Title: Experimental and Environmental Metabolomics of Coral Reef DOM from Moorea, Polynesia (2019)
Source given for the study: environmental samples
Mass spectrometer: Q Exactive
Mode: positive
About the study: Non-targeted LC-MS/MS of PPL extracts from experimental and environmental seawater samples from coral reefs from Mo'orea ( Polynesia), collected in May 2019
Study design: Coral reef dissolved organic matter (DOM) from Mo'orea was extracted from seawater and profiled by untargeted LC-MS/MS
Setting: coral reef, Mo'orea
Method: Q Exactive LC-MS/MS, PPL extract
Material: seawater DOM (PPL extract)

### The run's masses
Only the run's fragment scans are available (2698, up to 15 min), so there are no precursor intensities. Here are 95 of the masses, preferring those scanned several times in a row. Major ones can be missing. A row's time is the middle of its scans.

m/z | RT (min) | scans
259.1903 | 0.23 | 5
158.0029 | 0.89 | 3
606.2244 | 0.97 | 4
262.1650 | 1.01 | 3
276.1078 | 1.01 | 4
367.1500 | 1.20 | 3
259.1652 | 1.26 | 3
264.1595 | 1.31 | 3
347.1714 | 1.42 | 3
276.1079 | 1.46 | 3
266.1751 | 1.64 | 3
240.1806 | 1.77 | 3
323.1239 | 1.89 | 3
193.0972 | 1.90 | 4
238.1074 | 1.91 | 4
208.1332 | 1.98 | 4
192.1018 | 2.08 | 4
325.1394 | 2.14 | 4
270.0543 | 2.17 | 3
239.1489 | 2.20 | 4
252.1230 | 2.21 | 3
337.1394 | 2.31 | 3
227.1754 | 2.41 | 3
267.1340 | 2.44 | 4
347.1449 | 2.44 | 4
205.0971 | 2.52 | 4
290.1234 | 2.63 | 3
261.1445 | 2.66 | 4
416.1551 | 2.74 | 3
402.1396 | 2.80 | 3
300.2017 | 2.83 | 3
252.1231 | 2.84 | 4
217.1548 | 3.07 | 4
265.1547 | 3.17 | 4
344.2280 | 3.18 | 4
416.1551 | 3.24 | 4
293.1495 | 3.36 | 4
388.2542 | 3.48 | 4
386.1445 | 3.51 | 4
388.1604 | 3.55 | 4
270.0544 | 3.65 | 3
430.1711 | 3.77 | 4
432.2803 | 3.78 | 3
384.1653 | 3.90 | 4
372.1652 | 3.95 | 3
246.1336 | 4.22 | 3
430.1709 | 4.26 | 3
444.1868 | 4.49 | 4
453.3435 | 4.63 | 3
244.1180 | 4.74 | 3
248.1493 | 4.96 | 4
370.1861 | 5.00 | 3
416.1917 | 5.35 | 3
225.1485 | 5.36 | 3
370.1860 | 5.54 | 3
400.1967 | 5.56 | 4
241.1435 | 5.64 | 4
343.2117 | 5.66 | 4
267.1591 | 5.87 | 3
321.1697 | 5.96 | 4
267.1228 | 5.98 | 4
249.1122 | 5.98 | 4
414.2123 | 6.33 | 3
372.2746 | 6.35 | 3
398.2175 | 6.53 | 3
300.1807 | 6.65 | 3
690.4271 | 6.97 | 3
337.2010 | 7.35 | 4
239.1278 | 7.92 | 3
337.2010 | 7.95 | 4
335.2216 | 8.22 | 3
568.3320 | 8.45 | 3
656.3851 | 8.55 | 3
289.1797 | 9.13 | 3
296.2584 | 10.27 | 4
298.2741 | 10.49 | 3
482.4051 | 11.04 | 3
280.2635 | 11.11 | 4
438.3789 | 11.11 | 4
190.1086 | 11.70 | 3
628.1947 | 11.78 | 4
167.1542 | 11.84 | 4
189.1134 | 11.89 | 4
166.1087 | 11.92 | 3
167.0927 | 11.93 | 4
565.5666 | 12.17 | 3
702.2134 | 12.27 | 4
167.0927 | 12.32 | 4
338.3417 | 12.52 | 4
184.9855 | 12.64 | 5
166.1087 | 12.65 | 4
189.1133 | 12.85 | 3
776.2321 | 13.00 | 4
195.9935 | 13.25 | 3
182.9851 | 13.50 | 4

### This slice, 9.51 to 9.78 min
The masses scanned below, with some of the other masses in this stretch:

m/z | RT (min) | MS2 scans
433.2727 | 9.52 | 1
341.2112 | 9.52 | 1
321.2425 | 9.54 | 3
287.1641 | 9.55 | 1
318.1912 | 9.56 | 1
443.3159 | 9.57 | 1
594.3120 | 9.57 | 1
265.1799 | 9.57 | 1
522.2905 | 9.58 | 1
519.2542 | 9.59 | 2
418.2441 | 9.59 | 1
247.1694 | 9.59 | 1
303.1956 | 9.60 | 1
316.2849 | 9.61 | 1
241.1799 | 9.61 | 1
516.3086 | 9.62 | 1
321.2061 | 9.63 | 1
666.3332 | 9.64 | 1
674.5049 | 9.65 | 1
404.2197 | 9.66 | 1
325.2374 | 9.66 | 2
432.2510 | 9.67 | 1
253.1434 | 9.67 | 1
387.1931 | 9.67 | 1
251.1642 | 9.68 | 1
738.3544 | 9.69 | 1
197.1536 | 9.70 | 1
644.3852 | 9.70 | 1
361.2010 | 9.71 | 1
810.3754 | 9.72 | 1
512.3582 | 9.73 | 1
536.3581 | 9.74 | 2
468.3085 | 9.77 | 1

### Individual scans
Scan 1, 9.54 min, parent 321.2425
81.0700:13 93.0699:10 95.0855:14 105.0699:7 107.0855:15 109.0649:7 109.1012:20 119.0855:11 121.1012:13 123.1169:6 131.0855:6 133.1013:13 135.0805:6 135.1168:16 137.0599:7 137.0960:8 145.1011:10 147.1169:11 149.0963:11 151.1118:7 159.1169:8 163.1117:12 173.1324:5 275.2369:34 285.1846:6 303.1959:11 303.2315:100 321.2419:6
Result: [M+H]+ of C20H32O3; a weak lead is 12,15-Epoxy-13,14-dimethyloctadeca-12,14,16-trienoic acid, CC=Cc1oc(CCCCCCCCCCC(=O)O)c(C)c1C or something close to it. Estimated probability 0.57.
Fragment ions:
321.2419 precursor
303.2315 C20H31O2+
275.2369 C19H31O+
173.1324 C13H17+
163.1117 C11H15O+
159.1169 C12H15+
151.1118 C10H15O+
149.0963 C10H13O+
147.1169 C11H15+
145.1011 C11H13+
137.0960 C9H13O+
137.0599 C8H9O2+
135.1168 C10H15+
135.0805 C9H11O+
133.1013 C10H13+
131.0855 C10H11+
123.1169 C9H15+
119.0855 C9H11+
109.1012 C8H13+
109.0649 C7H9O+
107.0855 C8H11+
105.0699 C8H9+
95.0855 C7H11+
93.0699 C7H9+
81.0700 C6H9+

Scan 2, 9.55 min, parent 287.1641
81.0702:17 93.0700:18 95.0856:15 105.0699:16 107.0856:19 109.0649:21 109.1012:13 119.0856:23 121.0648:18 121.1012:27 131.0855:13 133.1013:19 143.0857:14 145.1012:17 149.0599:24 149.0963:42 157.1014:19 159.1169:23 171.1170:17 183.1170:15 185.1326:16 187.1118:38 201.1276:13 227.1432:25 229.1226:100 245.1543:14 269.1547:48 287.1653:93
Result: Ion formula C18H23O3+; adduct and structure open. Estimated probability 1.00.
Fragment ions:
287.1653 precursor
269.1547 C18H21O2+
245.1543 C16H21O2+
229.1226 C15H17O2+
227.1432 C16H19O+
201.1276 C14H17O+
187.1118 C13H15O+
185.1326 C14H17+
183.1170 C14H15+
171.1170 C13H15+
159.1169 C12H15+
157.1014 C12H13+
149.0963 C10H13O+
149.0599 C9H9O2+
145.1012 C11H13+
143.0857 C11H11+
133.1013 C10H13+
131.0855 C10H11+
121.0648 C8H9O+
119.0856 C9H11+
109.1012 C8H13+
109.0649 C7H9O+
107.0856 C8H11+
105.0699 C8H9+
95.0856 C7H11+
93.0700 C7H9+
81.0702 C6H9+

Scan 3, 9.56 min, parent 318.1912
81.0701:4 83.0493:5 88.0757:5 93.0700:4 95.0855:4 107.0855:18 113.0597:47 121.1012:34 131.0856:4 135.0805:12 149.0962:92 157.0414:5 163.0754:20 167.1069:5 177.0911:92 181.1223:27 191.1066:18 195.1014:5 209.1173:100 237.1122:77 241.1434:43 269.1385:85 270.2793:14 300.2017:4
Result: C15H28NO6+; most likely C15H24O6 as [M+NH4]+. No structure assigned. Estimated probability 0.99.
Fragment ions:
269.1385 C14H21O5+
241.1434 C13H21O4+
237.1122 C13H17O4+
209.1173 C12H17O3+
191.1066 C12H15O2+
181.1223 C11H17O2+
167.1069 C10H15O2+
163.0754 C10H11O2+
149.0962 C10H13O+
135.0805 C9H11O+
131.0856 C10H11+
113.0597 C6H9O2+
107.0855 C8H11+
95.0855 C7H11+
93.0700 C7H9+
83.0493 C5H7O+
81.0701 C6H9+

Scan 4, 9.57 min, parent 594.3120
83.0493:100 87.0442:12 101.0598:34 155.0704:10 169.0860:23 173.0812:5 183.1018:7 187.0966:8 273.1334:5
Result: C27H48NO13+; most likely C27H44O13 as [M+NH4]+. No structure assigned. Estimated probability 0.99.
Fragment ions:
273.1334 C13H21O6+
187.0966 C9H15O4+
183.1018 C10H15O3+
173.0812 C8H13O4+
169.0860 C9H13O3+
155.0704 C8H11O3+
101.0598 C5H9O2+
87.0442 C4H7O2+
83.0493 C5H7O+

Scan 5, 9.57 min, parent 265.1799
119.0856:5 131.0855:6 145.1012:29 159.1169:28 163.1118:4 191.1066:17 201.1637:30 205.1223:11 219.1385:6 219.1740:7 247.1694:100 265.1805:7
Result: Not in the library, but it fragments like parthenolide (C=C1C(=O)OC2C1CCC(C)=CCCC1(C)OC21) offset by +16.0313 = +CH4. So [M+H]+ of C16H24O3. The formula is firmer than the structure.
Fragment ions:
265.1805 precursor
247.1694 C16H23O2+
219.1740 C15H23O+
219.1385 C14H19O2+
205.1223 C13H17O2+
201.1637 C15H21+
191.1066 C12H15O2+
163.1118 C11H15O+
159.1169 C12H15+
145.1012 C11H13+
131.0855 C10H11+
119.0856 C9H11+

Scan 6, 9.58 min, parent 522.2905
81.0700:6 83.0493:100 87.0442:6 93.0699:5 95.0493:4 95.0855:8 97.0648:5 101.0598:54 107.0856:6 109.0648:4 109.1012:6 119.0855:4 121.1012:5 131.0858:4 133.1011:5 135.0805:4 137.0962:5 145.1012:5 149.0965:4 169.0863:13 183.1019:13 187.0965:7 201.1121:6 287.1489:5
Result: C24H44NO11+; most likely C24H40O11 as [M+NH4]+. No structure assigned. Estimated probability 0.83.
Fragment ions:
287.1489 C14H23O6+
201.1121 C10H17O4+
187.0965 C9H15O4+
183.1019 C10H15O3+
169.0863 C9H13O3+
149.0965 C10H13O+
145.1012 C11H13+
137.0962 C9H13O+
135.0805 C9H11O+
133.1011 C10H13+
131.0858 C10H11+
119.0855 C9H11+
109.1012 C8H13+
109.0648 C7H9O+
107.0856 C8H11+
101.0598 C5H9O2+
97.0648 C6H9O+
95.0855 C7H11+
95.0493 C6H7O+
93.0699 C7H9+
87.0442 C4H7O2+
83.0493 C5H7O+
81.0700 C6H9+

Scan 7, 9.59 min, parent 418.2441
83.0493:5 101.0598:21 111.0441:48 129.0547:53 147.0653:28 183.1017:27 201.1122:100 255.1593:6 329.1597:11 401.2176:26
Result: Tentative: (AA-BD)2 cylic (C20H32O8, [M+NH4]+), O=C1CCCCC(=O)OCCCCOC(=O)CCCCC(=O)OCCCCO1, or a close isomer.
Fragment ions:
401.2176 C20H33O8+
255.1593 C14H23O4+
201.1122 C10H17O4+
183.1017 C10H15O3+
147.0653 C6H11O4+
129.0547 C6H9O3+
111.0441 C6H7O2+
101.0598 C5H9O2+
83.0493 C5H7O+

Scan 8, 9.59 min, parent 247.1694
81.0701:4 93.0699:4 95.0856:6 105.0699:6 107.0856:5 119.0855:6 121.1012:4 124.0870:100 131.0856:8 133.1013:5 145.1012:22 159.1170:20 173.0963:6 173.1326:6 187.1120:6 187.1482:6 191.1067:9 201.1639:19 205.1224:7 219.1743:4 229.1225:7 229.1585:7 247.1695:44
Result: Comes out with scan 5, and the two masses fit one molecule, C16H24O3, as [M+H]+ there and [M+H-H2O]+ here. That would make the ion C16H23O2+.

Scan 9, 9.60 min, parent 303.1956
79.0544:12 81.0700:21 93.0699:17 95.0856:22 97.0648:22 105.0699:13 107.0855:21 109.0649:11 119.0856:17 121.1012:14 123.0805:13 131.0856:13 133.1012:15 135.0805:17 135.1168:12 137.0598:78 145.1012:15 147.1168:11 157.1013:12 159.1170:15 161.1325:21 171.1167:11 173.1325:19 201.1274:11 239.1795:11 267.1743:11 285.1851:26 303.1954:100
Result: Ion formula C19H27O3+; adduct and structure open. Estimated probability 1.00.
Fragment ions:
303.1954 precursor
285.1851 C19H25O2+
267.1743 C19H23O+
239.1795 C18H23+
201.1274 C14H17O+
173.1325 C13H17+
171.1167 C13H15+
161.1325 C12H17+
159.1170 C12H15+
157.1013 C12H13+
147.1168 C11H15+
145.1012 C11H13+
137.0598 C8H9O2+
135.1168 C10H15+
135.0805 C9H11O+
133.1012 C10H13+
131.0856 C10H11+
123.0805 C8H11O+
119.0856 C9H11+
109.0649 C7H9O+
107.0855 C8H11+
105.0699 C8H9+
97.0648 C6H9O+
95.0856 C7H11+
93.0699 C7H9+
81.0700 C6H9+
79.0544 C6H7+

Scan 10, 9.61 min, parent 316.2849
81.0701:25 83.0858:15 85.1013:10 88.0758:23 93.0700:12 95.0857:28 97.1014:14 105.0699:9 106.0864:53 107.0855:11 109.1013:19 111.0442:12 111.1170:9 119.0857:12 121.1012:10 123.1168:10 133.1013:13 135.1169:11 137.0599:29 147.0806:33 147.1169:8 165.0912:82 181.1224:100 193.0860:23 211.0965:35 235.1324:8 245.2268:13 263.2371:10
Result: Tentative composition C18H38NO3+.

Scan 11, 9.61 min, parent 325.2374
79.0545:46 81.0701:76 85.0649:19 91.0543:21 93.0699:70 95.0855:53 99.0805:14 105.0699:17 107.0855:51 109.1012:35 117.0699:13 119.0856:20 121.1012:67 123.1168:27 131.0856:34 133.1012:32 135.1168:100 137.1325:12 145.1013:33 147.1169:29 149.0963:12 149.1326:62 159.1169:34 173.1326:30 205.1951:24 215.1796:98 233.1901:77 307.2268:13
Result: Likely the lipid MG 16:3 (C19H32O4, [M+H]+). Estimated probability 0.88.
Fragment ions:
307.2268 C19H31O3+
233.1901 C16H25O+
215.1796 C16H23+
205.1951 C15H25+
173.1326 C13H17+
159.1169 C12H15+
149.1326 C11H17+
149.0963 C10H13O+
147.1169 C11H15+
145.1013 C11H13+
137.1325 C10H17+
135.1168 C10H15+
133.1012 C10H13+
131.0856 C10H11+
123.1168 C9H15+
119.0856 C9H11+
117.0699 C9H9+
109.1012 C8H13+
107.0855 C8H11+
105.0699 C8H9+
99.0805 C6H11O+
95.0855 C7H11+
93.0699 C7H9+
91.0543 C7H7+
85.0649 C5H9O+
81.0701 C6H9+
79.0545 C6H7+

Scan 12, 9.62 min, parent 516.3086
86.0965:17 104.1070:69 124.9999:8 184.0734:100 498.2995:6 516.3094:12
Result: Level 3: LPC 18:4 | C26H46NO7P | [M+H]+.
Fragment ions:
516.3094 precursor
498.2995 C26H45NO6P+
184.0734 C5H15NO4P+
124.9999 C2H6O4P+
104.1070 C5H14NO+
86.0965 C5H12N+

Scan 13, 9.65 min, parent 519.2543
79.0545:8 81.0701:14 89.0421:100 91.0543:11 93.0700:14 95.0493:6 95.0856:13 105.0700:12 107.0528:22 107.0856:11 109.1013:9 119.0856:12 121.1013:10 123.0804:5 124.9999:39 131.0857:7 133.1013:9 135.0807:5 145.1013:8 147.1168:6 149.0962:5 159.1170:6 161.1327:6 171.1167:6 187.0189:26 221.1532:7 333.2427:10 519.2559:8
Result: Tentative composition C25H44O7PS+. Estimated probability 0.70.
Fragment ions:
519.2559 precursor
333.2427 C21H33O3+
221.1532 C14H21O2+
171.1167 C13H15+
161.1327 C12H17+
159.1170 C12H15+
149.0962 C10H13O+
147.1168 C11H15+
145.1013 C11H13+
135.0807 C9H11O+
133.1013 C10H13+
131.0857 C10H11+
124.9999 C2H6O4P+
123.0804 C8H11O+
119.0856 C9H11+
109.1013 C8H13+
107.0856 C8H11+
107.0528 C4H11OS+
105.0700 C8H9+
95.0856 C7H11+
95.0493 C6H7O+
93.0700 C7H9+
91.0543 C7H7+
89.0421 C4H9S+
81.0701 C6H9+
79.0545 C6H7+

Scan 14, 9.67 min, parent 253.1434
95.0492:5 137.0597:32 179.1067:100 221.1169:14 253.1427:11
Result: C14H21O4+; most likely C14H20O4 as [M+H]+. No structure assigned. Estimated probability 0.90.
Fragment ions:
253.1427 precursor
221.1169 C13H17O3+
179.1067 C11H15O2+
137.0597 C8H9O2+
95.0492 C6H7O+

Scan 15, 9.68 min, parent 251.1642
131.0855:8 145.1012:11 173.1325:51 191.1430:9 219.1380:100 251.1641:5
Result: Ion formula C15H23O3+; adduct and structure open. Estimated probability 1.00.
Fragment ions:
251.1641 precursor
219.1380 C14H19O2+
191.1430 C13H19O+
173.1325 C13H17+
145.1012 C11H13+
131.0855 C10H11+

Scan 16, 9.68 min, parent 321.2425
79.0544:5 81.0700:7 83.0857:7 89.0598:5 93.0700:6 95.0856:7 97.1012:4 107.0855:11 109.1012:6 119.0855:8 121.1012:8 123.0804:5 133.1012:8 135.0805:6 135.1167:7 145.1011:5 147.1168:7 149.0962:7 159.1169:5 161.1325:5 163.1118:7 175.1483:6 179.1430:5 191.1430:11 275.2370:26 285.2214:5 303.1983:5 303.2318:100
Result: [M+H]+ of C20H32O3; a weak lead is 12,15-Epoxy-13,14-dimethyloctadeca-12,14,16-trienoic acid, CC=Cc1oc(CCCCCCCCCCC(=O)O)c(C)c1C or something close to it. Estimated probability 0.57.
Fragment ions:
303.2318 C20H31O2+
285.2214 C20H29O+
275.2370 C19H31O+
191.1430 C13H19O+
179.1430 C12H19O+
175.1483 C13H19+
163.1118 C11H15O+
161.1325 C12H17+
159.1169 C12H15+
149.0962 C10H13O+
147.1168 C11H15+
145.1011 C11H13+
135.1167 C10H15+
135.0805 C9H11O+
133.1012 C10H13+
123.0804 C8H11O+
119.0855 C9H11+
109.1012 C8H13+
107.0855 C8H11+
97.1012 C7H13+
95.0856 C7H11+
93.0700 C7H9+
83.0857 C6H11+
81.0700 C6H9+
79.0544 C6H7+

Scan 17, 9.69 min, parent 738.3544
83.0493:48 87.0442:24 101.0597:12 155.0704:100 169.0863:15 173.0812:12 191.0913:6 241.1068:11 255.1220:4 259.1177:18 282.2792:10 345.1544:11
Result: C33H56NO17+; most likely C33H52O17 as [M+NH4]+. No structure assigned. Estimated probability 0.97.
Fragment ions:
345.1544 C16H25O8+
282.2792 C18H36NO+
259.1177 C12H19O6+
255.1220 C13H19O5+
241.1068 C12H17O5+
191.0913 C8H15O5+
173.0812 C8H13O4+
169.0863 C9H13O3+
155.0704 C8H11O3+
101.0597 C5H9O2+
87.0442 C4H7O2+
83.0493 C5H7O+

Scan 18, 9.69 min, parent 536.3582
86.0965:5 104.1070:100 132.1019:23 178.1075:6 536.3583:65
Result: Ion formula C30H50NO7+; adduct and structure open. This scan alone may not settle the call. Estimated probability 0.92.
Fragment ions:
536.3583 precursor
178.1075 C7H16NO4+
132.1019 C6H14NO2+
104.1070 C5H14NO+
86.0965 C5H12N+

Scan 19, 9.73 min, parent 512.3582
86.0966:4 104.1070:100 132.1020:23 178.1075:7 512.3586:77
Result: Ion formula C28H50NO7+; adduct and structure open. Estimated probability 0.94.
Fragment ions:
512.3586 precursor
178.1075 C7H16NO4+
132.1020 C6H14NO2+
104.1070 C5H14NO+
86.0966 C5H12N+

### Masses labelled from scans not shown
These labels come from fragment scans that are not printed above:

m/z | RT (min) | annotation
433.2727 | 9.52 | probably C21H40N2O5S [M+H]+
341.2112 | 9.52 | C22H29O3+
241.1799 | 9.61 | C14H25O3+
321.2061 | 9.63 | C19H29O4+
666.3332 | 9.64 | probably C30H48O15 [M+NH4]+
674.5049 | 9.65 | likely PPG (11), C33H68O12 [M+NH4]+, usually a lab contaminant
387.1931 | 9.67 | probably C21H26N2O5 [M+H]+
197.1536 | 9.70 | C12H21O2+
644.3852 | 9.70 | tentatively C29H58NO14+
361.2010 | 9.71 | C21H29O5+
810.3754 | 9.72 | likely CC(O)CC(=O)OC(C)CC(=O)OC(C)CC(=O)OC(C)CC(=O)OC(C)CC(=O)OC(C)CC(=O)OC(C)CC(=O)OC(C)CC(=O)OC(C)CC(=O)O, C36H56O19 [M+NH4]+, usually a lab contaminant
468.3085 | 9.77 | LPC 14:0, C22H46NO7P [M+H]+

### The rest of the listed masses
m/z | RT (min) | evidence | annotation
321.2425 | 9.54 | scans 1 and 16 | tentatively 12,15-Epoxy-13,14-dimethyloctadeca-12,14,16-trienoic acid or an isomer, C20H32O3 [M+H]+
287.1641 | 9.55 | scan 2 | C18H23O3+
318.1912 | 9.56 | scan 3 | probably C15H24O6 [M+NH4]+
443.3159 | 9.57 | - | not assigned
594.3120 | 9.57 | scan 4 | probably C27H44O13 [M+NH4]+
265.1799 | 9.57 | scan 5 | probably C16H24O3 [M+H]+
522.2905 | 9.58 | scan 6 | probably C24H40O11 [M+NH4]+
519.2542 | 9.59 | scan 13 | tentatively C25H44O7PS+
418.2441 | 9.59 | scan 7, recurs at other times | tentatively (AA-BD)2 cylic or an isomer, C20H32O8 [M+NH4]+, usually a lab contaminant (perhaps background, or a peak's tail)
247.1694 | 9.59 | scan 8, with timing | probably [M+H-H2O]+ of the molecule that gives 265.1799 (C16H24O3)
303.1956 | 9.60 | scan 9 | C19H27O3+
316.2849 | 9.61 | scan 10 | tentatively C18H38NO3+
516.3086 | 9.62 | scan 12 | LPC 18:4, C26H46NO7P [M+H]+
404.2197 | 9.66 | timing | probably [M+NH4]+ of the molecule that gives 387.1931 (C21H26N2O5)
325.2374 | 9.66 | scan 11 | likely MG 16:3, C19H32O4 [M+H]+
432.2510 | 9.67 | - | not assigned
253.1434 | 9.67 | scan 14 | probably C14H20O4 [M+H]+
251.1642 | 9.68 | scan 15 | C15H23O3+
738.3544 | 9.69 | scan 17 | probably C33H52O17 [M+NH4]+
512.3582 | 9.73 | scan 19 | C28H50NO7+
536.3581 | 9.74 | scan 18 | probably C30H50NO7+

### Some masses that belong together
- At 9.57 min, 2 masses probably come from one molecule, C16H24O3: 265.1799 [M+H]+ and 247.1694 [M+H-H2O]+.
- At 9.67 min, 2 masses probably come from one molecule, C21H26N2O5: 387.1931 [M+H]+ and 404.2197 [M+NH4]+.